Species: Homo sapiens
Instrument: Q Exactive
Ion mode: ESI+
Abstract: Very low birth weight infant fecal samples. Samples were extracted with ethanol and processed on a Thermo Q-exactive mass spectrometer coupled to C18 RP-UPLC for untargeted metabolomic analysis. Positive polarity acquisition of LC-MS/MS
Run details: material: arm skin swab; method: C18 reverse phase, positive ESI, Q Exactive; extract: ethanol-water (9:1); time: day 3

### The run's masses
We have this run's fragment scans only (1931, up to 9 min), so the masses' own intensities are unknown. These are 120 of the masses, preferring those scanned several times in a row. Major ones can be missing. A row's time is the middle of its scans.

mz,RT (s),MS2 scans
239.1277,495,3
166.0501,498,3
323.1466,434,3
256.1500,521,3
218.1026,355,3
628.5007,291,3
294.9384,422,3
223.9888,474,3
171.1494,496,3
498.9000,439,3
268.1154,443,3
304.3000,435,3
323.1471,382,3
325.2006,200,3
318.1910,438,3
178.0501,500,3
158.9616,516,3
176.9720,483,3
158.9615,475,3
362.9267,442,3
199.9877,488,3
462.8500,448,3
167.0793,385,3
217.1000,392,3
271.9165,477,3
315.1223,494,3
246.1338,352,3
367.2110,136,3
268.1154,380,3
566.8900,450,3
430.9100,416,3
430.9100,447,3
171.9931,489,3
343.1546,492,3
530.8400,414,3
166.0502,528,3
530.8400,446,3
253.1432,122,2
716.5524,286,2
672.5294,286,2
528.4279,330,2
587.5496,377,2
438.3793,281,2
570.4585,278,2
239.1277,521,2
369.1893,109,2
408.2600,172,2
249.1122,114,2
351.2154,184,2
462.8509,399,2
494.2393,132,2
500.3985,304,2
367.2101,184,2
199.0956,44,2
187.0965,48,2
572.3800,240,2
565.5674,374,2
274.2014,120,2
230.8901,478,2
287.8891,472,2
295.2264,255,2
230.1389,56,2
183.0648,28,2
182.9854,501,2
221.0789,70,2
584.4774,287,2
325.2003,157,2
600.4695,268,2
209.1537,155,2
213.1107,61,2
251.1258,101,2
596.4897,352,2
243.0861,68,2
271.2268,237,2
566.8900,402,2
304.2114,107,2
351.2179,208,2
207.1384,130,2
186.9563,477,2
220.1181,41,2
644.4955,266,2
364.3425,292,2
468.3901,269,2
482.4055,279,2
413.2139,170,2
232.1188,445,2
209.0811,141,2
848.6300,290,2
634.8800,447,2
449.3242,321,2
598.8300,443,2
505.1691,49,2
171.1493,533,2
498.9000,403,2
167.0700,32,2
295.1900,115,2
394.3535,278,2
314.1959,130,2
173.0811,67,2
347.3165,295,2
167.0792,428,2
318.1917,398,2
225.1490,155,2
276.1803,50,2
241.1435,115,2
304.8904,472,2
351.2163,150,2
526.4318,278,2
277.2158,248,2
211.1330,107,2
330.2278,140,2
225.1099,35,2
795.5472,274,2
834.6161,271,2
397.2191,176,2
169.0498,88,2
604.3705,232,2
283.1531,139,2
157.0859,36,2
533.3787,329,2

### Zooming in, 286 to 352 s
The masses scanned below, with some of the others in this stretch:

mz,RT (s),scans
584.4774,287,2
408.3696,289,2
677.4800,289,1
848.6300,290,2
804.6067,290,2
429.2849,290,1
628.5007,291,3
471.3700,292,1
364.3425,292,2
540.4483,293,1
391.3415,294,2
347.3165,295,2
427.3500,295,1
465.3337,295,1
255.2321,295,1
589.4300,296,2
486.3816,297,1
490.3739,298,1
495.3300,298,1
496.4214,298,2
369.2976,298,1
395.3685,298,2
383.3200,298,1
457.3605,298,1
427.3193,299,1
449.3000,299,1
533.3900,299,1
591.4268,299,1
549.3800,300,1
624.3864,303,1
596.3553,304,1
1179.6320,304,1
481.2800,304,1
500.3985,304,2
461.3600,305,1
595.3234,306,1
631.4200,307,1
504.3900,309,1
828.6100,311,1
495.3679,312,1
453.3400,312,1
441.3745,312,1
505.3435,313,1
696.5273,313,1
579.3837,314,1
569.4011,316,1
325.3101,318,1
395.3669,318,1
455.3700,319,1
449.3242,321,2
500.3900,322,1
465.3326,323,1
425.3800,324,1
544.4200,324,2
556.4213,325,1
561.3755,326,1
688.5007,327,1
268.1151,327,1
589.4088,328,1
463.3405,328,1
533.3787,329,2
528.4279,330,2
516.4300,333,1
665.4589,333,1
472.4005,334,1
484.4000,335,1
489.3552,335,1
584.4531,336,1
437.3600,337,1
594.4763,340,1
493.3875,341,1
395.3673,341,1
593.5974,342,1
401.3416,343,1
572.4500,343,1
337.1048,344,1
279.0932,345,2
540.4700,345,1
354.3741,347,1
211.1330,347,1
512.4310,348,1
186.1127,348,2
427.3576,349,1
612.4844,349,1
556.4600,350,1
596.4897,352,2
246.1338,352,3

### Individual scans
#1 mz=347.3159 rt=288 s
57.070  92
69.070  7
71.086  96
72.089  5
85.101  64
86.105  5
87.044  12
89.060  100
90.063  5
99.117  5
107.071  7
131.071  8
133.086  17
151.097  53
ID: [M+H]+ of C20H42O4; a weak lead is 2-[2-(2-tetradecoxyethoxy)ethoxy]ethanol, CCCCCCCCCCCCCCOCCOCCOCCO or something close to it. Likely class: Organooxygen compounds.
Fragment ions:
- 57.070 C4H9+
- 69.070 C5H9+
- 71.086 C5H11+
- 85.101 C6H13+
- 87.044 C4H7O2+
- 99.117 C7H15+
- 107.071 C4H11O3+
- 131.071 C6H11O3+
- 151.097 C6H15O4+ loss of C14H28

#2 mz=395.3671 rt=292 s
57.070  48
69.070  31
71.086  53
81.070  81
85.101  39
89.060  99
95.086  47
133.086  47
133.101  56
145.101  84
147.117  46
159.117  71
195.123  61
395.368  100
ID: C29H47+; most likely C29H50O2 as [M+H-2H2O]+. No structure assigned.
Fragment ions:
- 57.070 C4H9+
- 69.070 C5H9+
- 71.086 C5H11+
- 81.070 C6H9+
- 85.101 C6H13+
- 95.086 C7H11+
- 133.101 C10H13+
- 145.101 C11H13+
- 147.117 C11H15+
- 159.117 C12H15+
- 395.368 C29H47+ precursor

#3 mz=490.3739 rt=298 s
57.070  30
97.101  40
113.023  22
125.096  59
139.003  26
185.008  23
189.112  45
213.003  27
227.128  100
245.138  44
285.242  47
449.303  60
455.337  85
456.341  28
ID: Tentative composition C26H52NO7+.
Fragment ions:
- 57.070 C4H9+
- 97.101 C7H13+
- 113.023 C5H5O3+
- 189.112 C9H17O4+
- 227.128 C12H19O4+
- 245.138 C12H21O5+
- 285.242 C17H33O3+
- 455.337 C26H47O6+ loss of H2O + NH3

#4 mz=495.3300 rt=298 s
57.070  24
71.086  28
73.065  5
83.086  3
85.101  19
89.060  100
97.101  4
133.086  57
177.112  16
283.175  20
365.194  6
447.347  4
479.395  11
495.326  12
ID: Tentative composition C26H48NaO7+.
Fragment ions:
- 57.070 C4H9+
- 71.086 C5H11+
- 73.065 C4H9O+
- 85.101 C6H13+
- 283.175 C12H27O7+
- 365.194 C18H30NaO6+ loss of C8H18O
- 495.326 C26H48NaO7+ precursor

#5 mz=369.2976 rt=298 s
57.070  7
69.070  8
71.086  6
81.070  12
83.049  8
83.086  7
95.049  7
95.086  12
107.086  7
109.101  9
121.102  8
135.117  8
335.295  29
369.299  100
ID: Comes out with scan 1, and the two masses fit one molecule, C20H42O4, as [M+H]+ there and [M+Na]+ here. Going by this scan only: Tentative composition C22H41O4+. A better scan would help confirm this.
Fragment ions:
- 57.070 C4H9+
- 69.070 C5H9+
- 71.086 C5H11+
- 81.070 C6H9+
- 83.049 C5H7O+
- 83.086 C6H11+
- 95.049 C6H7O+
- 95.086 C7H11+
- 107.086 C8H11+
- 109.101 C8H13+
- 135.117 C10H15+
- 369.299 C22H41O4+ precursor

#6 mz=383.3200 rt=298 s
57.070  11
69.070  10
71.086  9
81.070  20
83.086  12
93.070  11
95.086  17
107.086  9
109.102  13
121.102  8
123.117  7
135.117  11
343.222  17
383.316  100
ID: Small ions: 135.117 C10H15+, 123.117 C9H15+, 109.102 C8H13+, 107.086 C8H11+, 95.086 C7H11+, 93.070 C7H9+, 83.086 C6H11+, 81.070 C6H9+, 71.086 C5H11+, 69.070 C5H9+, 57.070 C4H9+. No formula scored well. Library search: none.

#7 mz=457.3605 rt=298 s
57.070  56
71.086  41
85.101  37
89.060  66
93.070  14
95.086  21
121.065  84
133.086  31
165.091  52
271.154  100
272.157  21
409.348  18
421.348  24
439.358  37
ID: Small ions: 95.086 C7H11+, 93.070 C7H9+, 89.060 C4H9O2+, 85.101 C6H13+, 71.086 C5H11+, 57.070 C4H9+. No formula scored well. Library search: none.

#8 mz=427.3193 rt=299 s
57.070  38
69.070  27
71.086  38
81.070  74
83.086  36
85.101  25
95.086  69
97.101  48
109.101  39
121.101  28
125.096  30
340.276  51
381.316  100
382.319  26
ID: Mass differences fit CH2O2 to 381.316. Ranked ion formulas (unconfirmed): C28H43O3+, score 0.85; C26H44NaO3+, score 0.15. Assuming C28H43O3+: fragment formulas: 381.316 C27H41O+, 109.101 C8H13+, 97.101 C7H13+, 95.086 C7H11+, 85.101 C6H13+, 83.086 C6H11+, 81.070 C6H9+, 71.086 C5H11+, 69.070 C5H9+, 57.070 C4H9+. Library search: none. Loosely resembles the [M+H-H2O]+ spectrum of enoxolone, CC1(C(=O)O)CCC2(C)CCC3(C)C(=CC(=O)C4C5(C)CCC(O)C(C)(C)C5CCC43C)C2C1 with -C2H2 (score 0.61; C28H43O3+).

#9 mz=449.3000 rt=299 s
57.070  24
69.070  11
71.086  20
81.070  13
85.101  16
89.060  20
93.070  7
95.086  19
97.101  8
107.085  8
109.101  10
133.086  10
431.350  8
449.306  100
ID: Tentative composition C28H42NaO3+. A better scan would help confirm this.
Fragment ions:
- 57.070 C4H9+
- 69.070 C5H9+
- 71.086 C5H11+
- 81.070 C6H9+
- 85.101 C6H13+
- 93.070 C7H9+
- 95.086 C7H11+
- 97.101 C7H13+
- 107.085 C8H11+
- 109.101 C8H13+
- 449.306 C28H42NaO3+ precursor

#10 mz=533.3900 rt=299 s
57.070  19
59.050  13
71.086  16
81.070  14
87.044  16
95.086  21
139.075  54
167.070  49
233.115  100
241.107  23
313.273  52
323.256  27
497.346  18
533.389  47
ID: Small ions: 95.086 C7H11+, 87.044 C4H7O2+, 81.070 C6H9+, 71.086 C5H11+, 59.050 C3H7O+, 57.070 C4H9+. No formula scored well. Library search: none.

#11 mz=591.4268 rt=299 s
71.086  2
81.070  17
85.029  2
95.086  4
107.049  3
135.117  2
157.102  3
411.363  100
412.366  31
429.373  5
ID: [M+H]+ of C35H58O7; a weak lead is CCC(CCC(C)C1CCC2C3C(=O)C=C4CC(OC5OC(CO)C(O)C(O)C5O)CCC4(C)C3CCC12C)C(C)C or something close to it. Likely class: Steroids and steroid derivatives.
Fragment ions:
- 81.070 C6H9+
- 411.363 C29H47O+ loss of C6H12O6
- 429.373 C29H49O2+ loss of C6H10O5

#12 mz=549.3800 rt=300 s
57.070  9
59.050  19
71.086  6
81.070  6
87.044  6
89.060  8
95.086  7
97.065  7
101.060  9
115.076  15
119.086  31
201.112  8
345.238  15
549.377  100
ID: C30H54NaO7+; most likely C30H54O7 as [M+Na]+. No structure assigned. This ion alone may not settle the call.
Fragment ions:
- 57.070 C4H9+
- 59.050 C3H7O+
- 71.086 C5H11+
- 81.070 C6H9+
- 87.044 C4H7O2+
- 95.086 C7H11+
- 97.065 C6H9O+
- 101.060 C5H9O2+
- 115.076 C6H11O2+
- 119.086 C9H11+
- 201.112 C10H17O4+
- 549.377 C30H54NaO7+ precursor

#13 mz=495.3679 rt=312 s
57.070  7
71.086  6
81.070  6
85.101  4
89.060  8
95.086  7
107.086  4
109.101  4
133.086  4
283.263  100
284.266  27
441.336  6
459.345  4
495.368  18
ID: Tentative composition C27H52NaO6+.
Fragment ions:
- 57.070 C4H9+
- 71.086 C5H11+
- 81.070 C6H9+
- 95.086 C7H11+
- 107.086 C8H11+
- 109.101 C8H13+
- 283.263 C18H35O2+
- 495.368 C27H52NaO6+ precursor

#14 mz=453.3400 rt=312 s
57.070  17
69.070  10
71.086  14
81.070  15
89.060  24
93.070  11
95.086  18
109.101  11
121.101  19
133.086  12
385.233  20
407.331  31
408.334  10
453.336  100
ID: Tentative composition C30H45O3+. A better scan would help confirm this.
Fragment ions:
- 57.070 C4H9+
- 69.070 C5H9+
- 71.086 C5H11+
- 81.070 C6H9+
- 93.070 C7H9+
- 95.086 C7H11+
- 109.101 C8H13+
- 407.331 C29H43O+ loss of CH2O2
- 453.336 C30H45O3+ precursor

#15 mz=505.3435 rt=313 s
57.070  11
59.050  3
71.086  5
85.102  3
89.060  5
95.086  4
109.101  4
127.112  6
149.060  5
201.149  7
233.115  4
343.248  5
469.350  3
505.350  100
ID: Small ions: 109.101 C8H13+, 95.086 C7H11+, 89.060 C4H9O2+, 85.102 C6H13+, 71.086 C5H11+, 59.050 C3H7O+, 57.070 C4H9+. No formula scored well. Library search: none.

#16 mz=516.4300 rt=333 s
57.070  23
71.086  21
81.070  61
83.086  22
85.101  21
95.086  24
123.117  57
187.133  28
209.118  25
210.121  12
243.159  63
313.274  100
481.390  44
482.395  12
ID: Tentative composition C29H58NO6+.
Fragment ions:
- 57.070 C4H9+
- 71.086 C5H11+
- 81.070 C6H9+
- 83.086 C6H11+
- 85.101 C6H13+
- 95.086 C7H11+
- 123.117 C9H15+
- 187.133 C10H19O3+
- 209.118 C12H17O3+
- 243.159 C13H23O4+
- 313.274 C19H37O3+
- 481.390 C29H53O5+ loss of H2O + NH3

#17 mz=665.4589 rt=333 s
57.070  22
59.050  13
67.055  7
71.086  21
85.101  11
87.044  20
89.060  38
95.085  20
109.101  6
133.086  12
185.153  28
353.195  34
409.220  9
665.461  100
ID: Tentative composition C36H66NaO9+.
Fragment ions:
- 57.070 C4H9+
- 59.050 C3H7O+
- 67.055 C5H7+
- 71.086 C5H11+
- 85.101 C6H13+
- 87.044 C4H7O2+
- 95.085 C7H11+
- 109.101 C8H13+
- 185.153 C11H21O2+
- 409.220 C20H34NaO7+
- 665.461 C36H66NaO9+ precursor

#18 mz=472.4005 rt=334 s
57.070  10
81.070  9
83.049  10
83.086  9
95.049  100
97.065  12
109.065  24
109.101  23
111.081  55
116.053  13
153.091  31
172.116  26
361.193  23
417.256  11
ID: Tentative composition C27H54NO5+. This ion alone may not settle the call.
Fragment ions:
- 57.070 C4H9+
- 81.070 C6H9+
- 83.049 C5H7O+
- 83.086 C6H11+
- 95.049 C6H7O+
- 97.065 C6H9O+
- 109.065 C7H9O+
- 109.101 C8H13+
- 111.081 C7H11O+
- 153.091 C9H13O2+

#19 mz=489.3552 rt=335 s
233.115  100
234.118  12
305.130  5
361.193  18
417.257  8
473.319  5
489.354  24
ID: C28H50NaO5+; most likely C28H50O5 as [M+Na]+. No structure assigned.
Fragment ions:
- 233.115 C12H18NaO3+
- 489.354 C28H50NaO5+ precursor

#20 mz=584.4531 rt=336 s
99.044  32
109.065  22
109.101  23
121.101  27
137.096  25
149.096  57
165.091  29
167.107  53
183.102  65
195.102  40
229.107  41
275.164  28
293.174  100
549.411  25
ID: Tentative composition C33H62NO7+.
Fragment ions:
- 99.044 C5H7O2+
- 109.065 C7H9O+
- 109.101 C8H13+
- 137.096 C9H13O+
- 149.096 C10H13O+
- 165.091 C10H13O2+
- 167.107 C10H15O2+
- 183.102 C10H15O3+
- 195.102 C11H15O3+
- 229.107 C11H17O5+
- 275.164 C17H23O3+
- 293.174 C17H25O4+

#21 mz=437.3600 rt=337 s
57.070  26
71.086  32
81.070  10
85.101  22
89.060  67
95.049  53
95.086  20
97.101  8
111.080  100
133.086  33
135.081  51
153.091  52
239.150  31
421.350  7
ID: Tentative composition C27H49O4+.
Fragment ions:
- 57.070 C4H9+
- 71.086 C5H11+
- 81.070 C6H9+
- 85.101 C6H13+
- 95.049 C6H7O+
- 95.086 C7H11+
- 97.101 C7H13+
- 111.080 C7H11O+
- 153.091 C9H13O2+

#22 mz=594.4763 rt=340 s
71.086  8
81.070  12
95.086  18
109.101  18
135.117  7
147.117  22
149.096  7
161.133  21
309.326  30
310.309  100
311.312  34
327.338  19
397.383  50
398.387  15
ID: Tentative composition C35H64NO6+. A better scan would help confirm this.
Fragment ions:
- 71.086 C5H11+
- 81.070 C6H9+
- 95.086 C7H11+
- 109.101 C8H13+
- 135.117 C10H15+
- 147.117 C11H15+
- 149.096 C10H13O+
- 161.133 C12H17+
- 310.309 C20H40NO+
- 397.383 C29H49+ loss of C6H15NO6

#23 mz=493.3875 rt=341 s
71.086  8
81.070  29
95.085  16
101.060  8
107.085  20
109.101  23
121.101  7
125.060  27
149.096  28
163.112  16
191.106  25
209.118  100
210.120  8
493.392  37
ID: Tentative composition C30H53O5+. This ion alone may not settle the call.
Fragment ions:
- 71.086 C5H11+
- 81.070 C6H9+
- 95.085 C7H11+
- 101.060 C5H9O2+
- 107.085 C8H11+
- 109.101 C8H13+
- 125.060 C7H9O2+
- 149.096 C10H13O+
- 163.112 C11H15O+
- 191.106 C12H15O2+
- 209.118 C12H17O3+
- 493.392 C30H53O5+ precursor

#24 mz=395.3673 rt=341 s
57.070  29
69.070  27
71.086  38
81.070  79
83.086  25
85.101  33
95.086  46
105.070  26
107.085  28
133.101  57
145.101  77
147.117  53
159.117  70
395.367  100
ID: C29H47+; most likely C29H50O2 as [M+H-2H2O]+. No structure assigned. Likely class: Steroids and steroid derivatives.
Fragment ions:
- 57.070 C4H9+
- 69.070 C5H9+
- 71.086 C5H11+
- 81.070 C6H9+
- 83.086 C6H11+
- 85.101 C6H13+
- 95.086 C7H11+
- 105.070 C8H9+
- 107.085 C8H11+
- 133.101 C10H13+
- 145.101 C11H13+
- 147.117 C11H15+
- 159.117 C12H15+
- 395.367 C29H47+ precursor

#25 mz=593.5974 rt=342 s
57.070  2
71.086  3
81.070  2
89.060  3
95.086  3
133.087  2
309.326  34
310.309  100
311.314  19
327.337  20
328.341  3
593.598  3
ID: Likely CCCCCCCCCCCCCCCCCC(=O)NCCNC(=O)CCCCCCCCCCCCCCCCC or a close isomer (C38H76N2O2, [M+H]+). Likely class: Fatty Acyls.
Fragment ions:
- 309.326 C20H41N2+
- 310.309 C20H40NO+
- 327.337 C20H43N2O+
- 593.598 C38H77N2O2+ precursor

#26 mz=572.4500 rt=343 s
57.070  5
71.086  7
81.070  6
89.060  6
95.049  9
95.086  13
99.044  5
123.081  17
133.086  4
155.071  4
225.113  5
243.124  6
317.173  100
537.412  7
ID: Tentative composition C32H62NO7+. A better scan would help confirm this. Much of the strong signal is not assigned to this ion.

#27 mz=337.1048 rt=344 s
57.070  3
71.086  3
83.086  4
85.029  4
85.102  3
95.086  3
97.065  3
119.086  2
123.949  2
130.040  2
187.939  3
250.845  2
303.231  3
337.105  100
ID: Tentative composition C18H18NaO5+. A better scan would help confirm this.
Fragment ions:
- 57.070 C4H9+
- 71.086 C5H11+
- 83.086 C6H11+
- 85.029 C4H5O2+
- 85.102 C6H13+
- 95.086 C7H11+
- 97.065 C6H9O+
- 119.086 C9H11+
- 130.040 C7H7NaO+•
- 337.105 C18H18NaO5+ precursor

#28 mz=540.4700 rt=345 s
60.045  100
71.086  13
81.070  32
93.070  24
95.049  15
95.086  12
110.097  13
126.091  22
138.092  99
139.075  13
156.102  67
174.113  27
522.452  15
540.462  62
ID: Small ions: 110.097 C7H12N+, 95.086 C7H11+, 93.070 C7H9+, 81.070 C6H9+, 71.086 C5H11+, 60.045 C2H6NO+. No formula scored well. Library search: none.

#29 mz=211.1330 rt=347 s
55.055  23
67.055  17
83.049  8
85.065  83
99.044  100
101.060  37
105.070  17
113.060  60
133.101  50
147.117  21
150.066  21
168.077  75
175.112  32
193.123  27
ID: C12H19O3+; most likely C12H18O3 as [M+H]+. No structure assigned.
Fragment ions:
- 55.055 C4H7+ loss of C8H12O3
- 67.055 C5H7+ loss of C7H12O3
- 83.049 C5H7O+ loss of C7H12O2
- 85.065 C5H9O+ loss of C7H10O2
- 99.044 C5H7O2+ loss of C7H12O
- 101.060 C5H9O2+ loss of C7H10O
- 105.070 C8H9+ loss of C4H10O3
- 113.060 C6H9O2+ loss of C6H10O
- 133.101 C10H13+ loss of C2H6O3
- 147.117 C11H15+ loss of CH2O2 + H2O
- 175.112 C12H15O+ loss of 2 H2O
- 193.123 C12H17O2+ loss of H2O

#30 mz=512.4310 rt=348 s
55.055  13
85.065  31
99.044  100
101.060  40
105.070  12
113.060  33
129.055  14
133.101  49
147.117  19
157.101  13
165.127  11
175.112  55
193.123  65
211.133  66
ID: C30H58NO5+; most likely C30H54O5 as [M+NH4]+. No structure assigned.
Fragment ions:
- 55.055 C4H7+
- 85.065 C5H9O+
- 99.044 C5H7O2+
- 101.060 C5H9O2+
- 105.070 C8H9+
- 113.060 C6H9O2+
- 129.055 C6H9O3+
- 133.101 C10H13+
- 147.117 C11H15+
- 157.101 C12H13+
- 165.127 C11H17O+
- 175.112 C12H15O+
- 193.123 C12H17O2+
- 211.133 C12H19O3+

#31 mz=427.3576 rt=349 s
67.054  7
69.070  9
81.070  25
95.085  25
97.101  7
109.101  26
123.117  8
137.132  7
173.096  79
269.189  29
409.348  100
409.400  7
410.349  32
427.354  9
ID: C29H47O2+; most likely C29H46O2 as [M+H]+. No structure assigned. Likely class: Steroids and steroid derivatives.
Fragment ions:
- 67.054 C5H7+
- 69.070 C5H9+
- 81.070 C6H9+
- 95.085 C7H11+
- 97.101 C7H13+
- 109.101 C8H13+
- 123.117 C9H15+
- 137.132 C10H17+
- 173.096 C12H13O+
- 269.189 C19H25O+ loss of C10H22O
- 409.348 C29H45O+ loss of H2O
- 427.354 C29H47O2+ precursor

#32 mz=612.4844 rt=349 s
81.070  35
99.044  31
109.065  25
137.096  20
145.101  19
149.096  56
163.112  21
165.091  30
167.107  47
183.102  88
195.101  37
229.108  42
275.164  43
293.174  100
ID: Tentative composition C35H66NO7+.
Fragment ions:
- 81.070 C6H9+
- 99.044 C5H7O2+
- 109.065 C7H9O+
- 137.096 C9H13O+
- 145.101 C11H13+
- 149.096 C10H13O+
- 163.112 C11H15O+
- 165.091 C10H13O2+
- 167.107 C10H15O2+
- 183.102 C10H15O3+
- 195.101 C11H15O3+
- 229.108 C11H17O5+
- 275.164 C17H23O3+
- 293.174 C17H25O4+

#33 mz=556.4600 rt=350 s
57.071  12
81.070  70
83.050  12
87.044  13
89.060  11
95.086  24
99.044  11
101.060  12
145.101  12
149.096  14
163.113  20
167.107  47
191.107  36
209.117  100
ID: C32H62NO6+; most likely C32H58O6 as [M+NH4]+. No structure assigned.
Fragment ions:
- 57.071 C4H9+
- 81.070 C6H9+
- 83.050 C5H7O+
- 87.044 C4H7O2+
- 95.086 C7H11+
- 99.044 C5H7O2+
- 101.060 C5H9O2+
- 145.101 C11H13+
- 149.096 C10H13O+
- 163.113 C11H15O+
- 167.107 C10H15O2+
- 191.107 C12H15O2+
- 209.117 C12H17O3+

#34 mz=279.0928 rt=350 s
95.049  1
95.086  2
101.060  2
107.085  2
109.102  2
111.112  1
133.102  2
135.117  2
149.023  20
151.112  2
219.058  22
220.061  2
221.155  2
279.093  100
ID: Tentative composition C18H16OP+.

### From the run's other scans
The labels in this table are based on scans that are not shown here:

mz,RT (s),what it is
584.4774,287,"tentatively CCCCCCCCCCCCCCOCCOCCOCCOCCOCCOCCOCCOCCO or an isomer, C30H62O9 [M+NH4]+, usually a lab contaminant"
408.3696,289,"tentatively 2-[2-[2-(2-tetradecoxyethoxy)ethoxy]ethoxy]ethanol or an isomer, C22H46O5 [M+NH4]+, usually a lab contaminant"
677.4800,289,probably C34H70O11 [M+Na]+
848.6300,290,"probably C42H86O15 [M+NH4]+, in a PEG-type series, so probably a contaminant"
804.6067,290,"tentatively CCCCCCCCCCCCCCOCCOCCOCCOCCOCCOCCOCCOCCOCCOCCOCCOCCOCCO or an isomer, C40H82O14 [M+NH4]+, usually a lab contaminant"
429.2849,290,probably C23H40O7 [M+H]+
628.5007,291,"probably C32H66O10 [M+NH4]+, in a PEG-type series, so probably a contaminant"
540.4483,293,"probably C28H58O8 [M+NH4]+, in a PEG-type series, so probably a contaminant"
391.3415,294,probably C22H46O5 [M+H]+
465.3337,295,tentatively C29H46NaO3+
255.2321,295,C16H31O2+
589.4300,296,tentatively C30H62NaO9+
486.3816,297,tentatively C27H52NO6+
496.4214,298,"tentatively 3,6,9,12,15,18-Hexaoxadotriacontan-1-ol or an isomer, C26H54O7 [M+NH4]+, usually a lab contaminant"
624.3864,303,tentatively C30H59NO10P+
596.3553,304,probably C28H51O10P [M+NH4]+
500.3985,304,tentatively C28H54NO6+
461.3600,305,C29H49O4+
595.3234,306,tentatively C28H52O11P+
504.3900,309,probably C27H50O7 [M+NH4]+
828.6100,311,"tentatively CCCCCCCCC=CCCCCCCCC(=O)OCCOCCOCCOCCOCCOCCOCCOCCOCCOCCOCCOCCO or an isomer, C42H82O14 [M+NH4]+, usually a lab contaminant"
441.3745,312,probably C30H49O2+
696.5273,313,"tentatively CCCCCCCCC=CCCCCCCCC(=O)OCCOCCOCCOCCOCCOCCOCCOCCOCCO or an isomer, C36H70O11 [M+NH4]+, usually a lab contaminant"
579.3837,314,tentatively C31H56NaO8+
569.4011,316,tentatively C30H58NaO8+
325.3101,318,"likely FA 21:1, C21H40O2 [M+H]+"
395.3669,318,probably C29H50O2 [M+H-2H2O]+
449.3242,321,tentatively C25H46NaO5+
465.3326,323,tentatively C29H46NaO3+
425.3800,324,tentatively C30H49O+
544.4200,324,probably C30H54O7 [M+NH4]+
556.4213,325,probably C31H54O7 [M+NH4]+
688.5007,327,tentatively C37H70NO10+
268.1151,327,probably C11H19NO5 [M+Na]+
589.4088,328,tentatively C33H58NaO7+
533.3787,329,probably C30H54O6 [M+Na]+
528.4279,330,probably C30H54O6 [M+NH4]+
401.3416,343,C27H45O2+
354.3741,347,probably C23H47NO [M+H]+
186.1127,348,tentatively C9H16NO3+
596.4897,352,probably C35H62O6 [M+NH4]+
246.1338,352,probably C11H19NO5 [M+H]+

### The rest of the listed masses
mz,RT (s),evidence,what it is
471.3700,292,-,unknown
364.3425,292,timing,"probably [M+NH4]+ of the molecule that gives 347.3165 (tentatively 2-[2-(2-tetradecoxyethoxy)ethoxy]ethanol or an isomer), usually a lab contaminant"
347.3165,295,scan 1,"tentatively 2-[2-(2-tetradecoxyethoxy)ethoxy]ethanol or an isomer, C20H42O4 [M+H]+, usually a lab contaminant"
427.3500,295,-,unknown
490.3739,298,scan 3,tentatively C26H52NO7+
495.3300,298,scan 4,tentatively C26H48NaO7+
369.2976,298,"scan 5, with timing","tentatively C22H41O4+, though it may just be [M+Na]+ of the molecule that gives 347.3165 (tentatively 2-[2-(2-tetradecoxyethoxy)ethoxy]ethanol or an isomer), usually a lab contaminant"
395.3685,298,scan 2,probably C29H50O2 [M+H-2H2O]+
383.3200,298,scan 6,unknown
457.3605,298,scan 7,unknown
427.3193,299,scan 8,unknown
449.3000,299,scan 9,tentatively C28H42NaO3+
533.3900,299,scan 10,unknown
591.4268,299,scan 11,"tentatively CCC(CCC(C)C1CCC2C3C(=O)C=C4CC(OC5OC(CO)C(O)C(O)C5O)CCC4(C)C3CCC12C)C(C)C or an isomer, C35H58O7 [M+H]+"
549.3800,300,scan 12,probably C30H54O7 [M+Na]+
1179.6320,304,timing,probably [2M+Na]+ of the molecule that gives 596.3553 (C28H51O10P)
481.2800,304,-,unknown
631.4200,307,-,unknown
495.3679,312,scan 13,tentatively C27H52NaO6+
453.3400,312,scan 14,tentatively C30H45O3+
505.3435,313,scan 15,unknown
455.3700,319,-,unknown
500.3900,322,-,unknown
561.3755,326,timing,probably [M+Na]+ of the molecule that gives 556.4213 (C31H54O7)
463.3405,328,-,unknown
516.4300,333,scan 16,tentatively C29H58NO6+
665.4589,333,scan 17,tentatively C36H66NaO9+
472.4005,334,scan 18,tentatively C27H54NO5+
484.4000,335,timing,probably [M+NH4]+ of the molecule that gives 489.3552 (C28H50O5)
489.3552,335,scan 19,probably C28H50O5 [M+Na]+
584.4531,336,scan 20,tentatively C33H62NO7+
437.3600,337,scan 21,tentatively C27H49O4+
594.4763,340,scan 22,tentatively C35H64NO6+
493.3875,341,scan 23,tentatively C30H53O5+
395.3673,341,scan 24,probably C29H50O2 [M+H-2H2O]+
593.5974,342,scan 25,"likely CCCCCCCCCCCCCCCCCC(=O)NCCNC(=O)CCCCCCCCCCCCCCCCC or an isomer, C38H76N2O2 [M+H]+, usually a lab contaminant"
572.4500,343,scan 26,tentatively C32H62NO7+ (the spectrum may be mixed)
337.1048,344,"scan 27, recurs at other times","tentatively C18H18NaO5+ (perhaps background, or a peak's tail)"
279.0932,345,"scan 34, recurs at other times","tentatively C18H16OP+ (perhaps background, or a peak's tail)"
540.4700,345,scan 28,unknown
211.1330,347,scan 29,probably C12H18O3 [M+H]+
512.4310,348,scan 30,probably C30H54O5 [M+NH4]+
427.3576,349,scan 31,probably C29H46O2 [M+H]+
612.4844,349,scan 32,tentatively C35H66NO7+
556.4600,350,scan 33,probably C32H58O6 [M+NH4]+

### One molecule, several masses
- At 295 s, 2 masses probably come from one molecule, tentatively 2-[2-(2-tetradecoxyethoxy)ethoxy]ethanol or an isomer (C20H42O4), usually a lab contaminant: 347.3165 [M+H]+ and 364.3425 [M+NH4]+.
- At 304 s, 2 masses probably come from one molecule, C28H51O10P: 596.3553 [M+NH4]+ and 1179.6320 [2M+Na]+.
- At 325 s, 2 masses probably come from one molecule, C31H54O7: 556.4213 [M+NH4]+ and 561.3755 [M+Na]+.
- At 335 s, 2 masses probably come from one molecule, C28H50O5: 489.3552 [M+Na]+ and 484.4000 [M+NH4]+.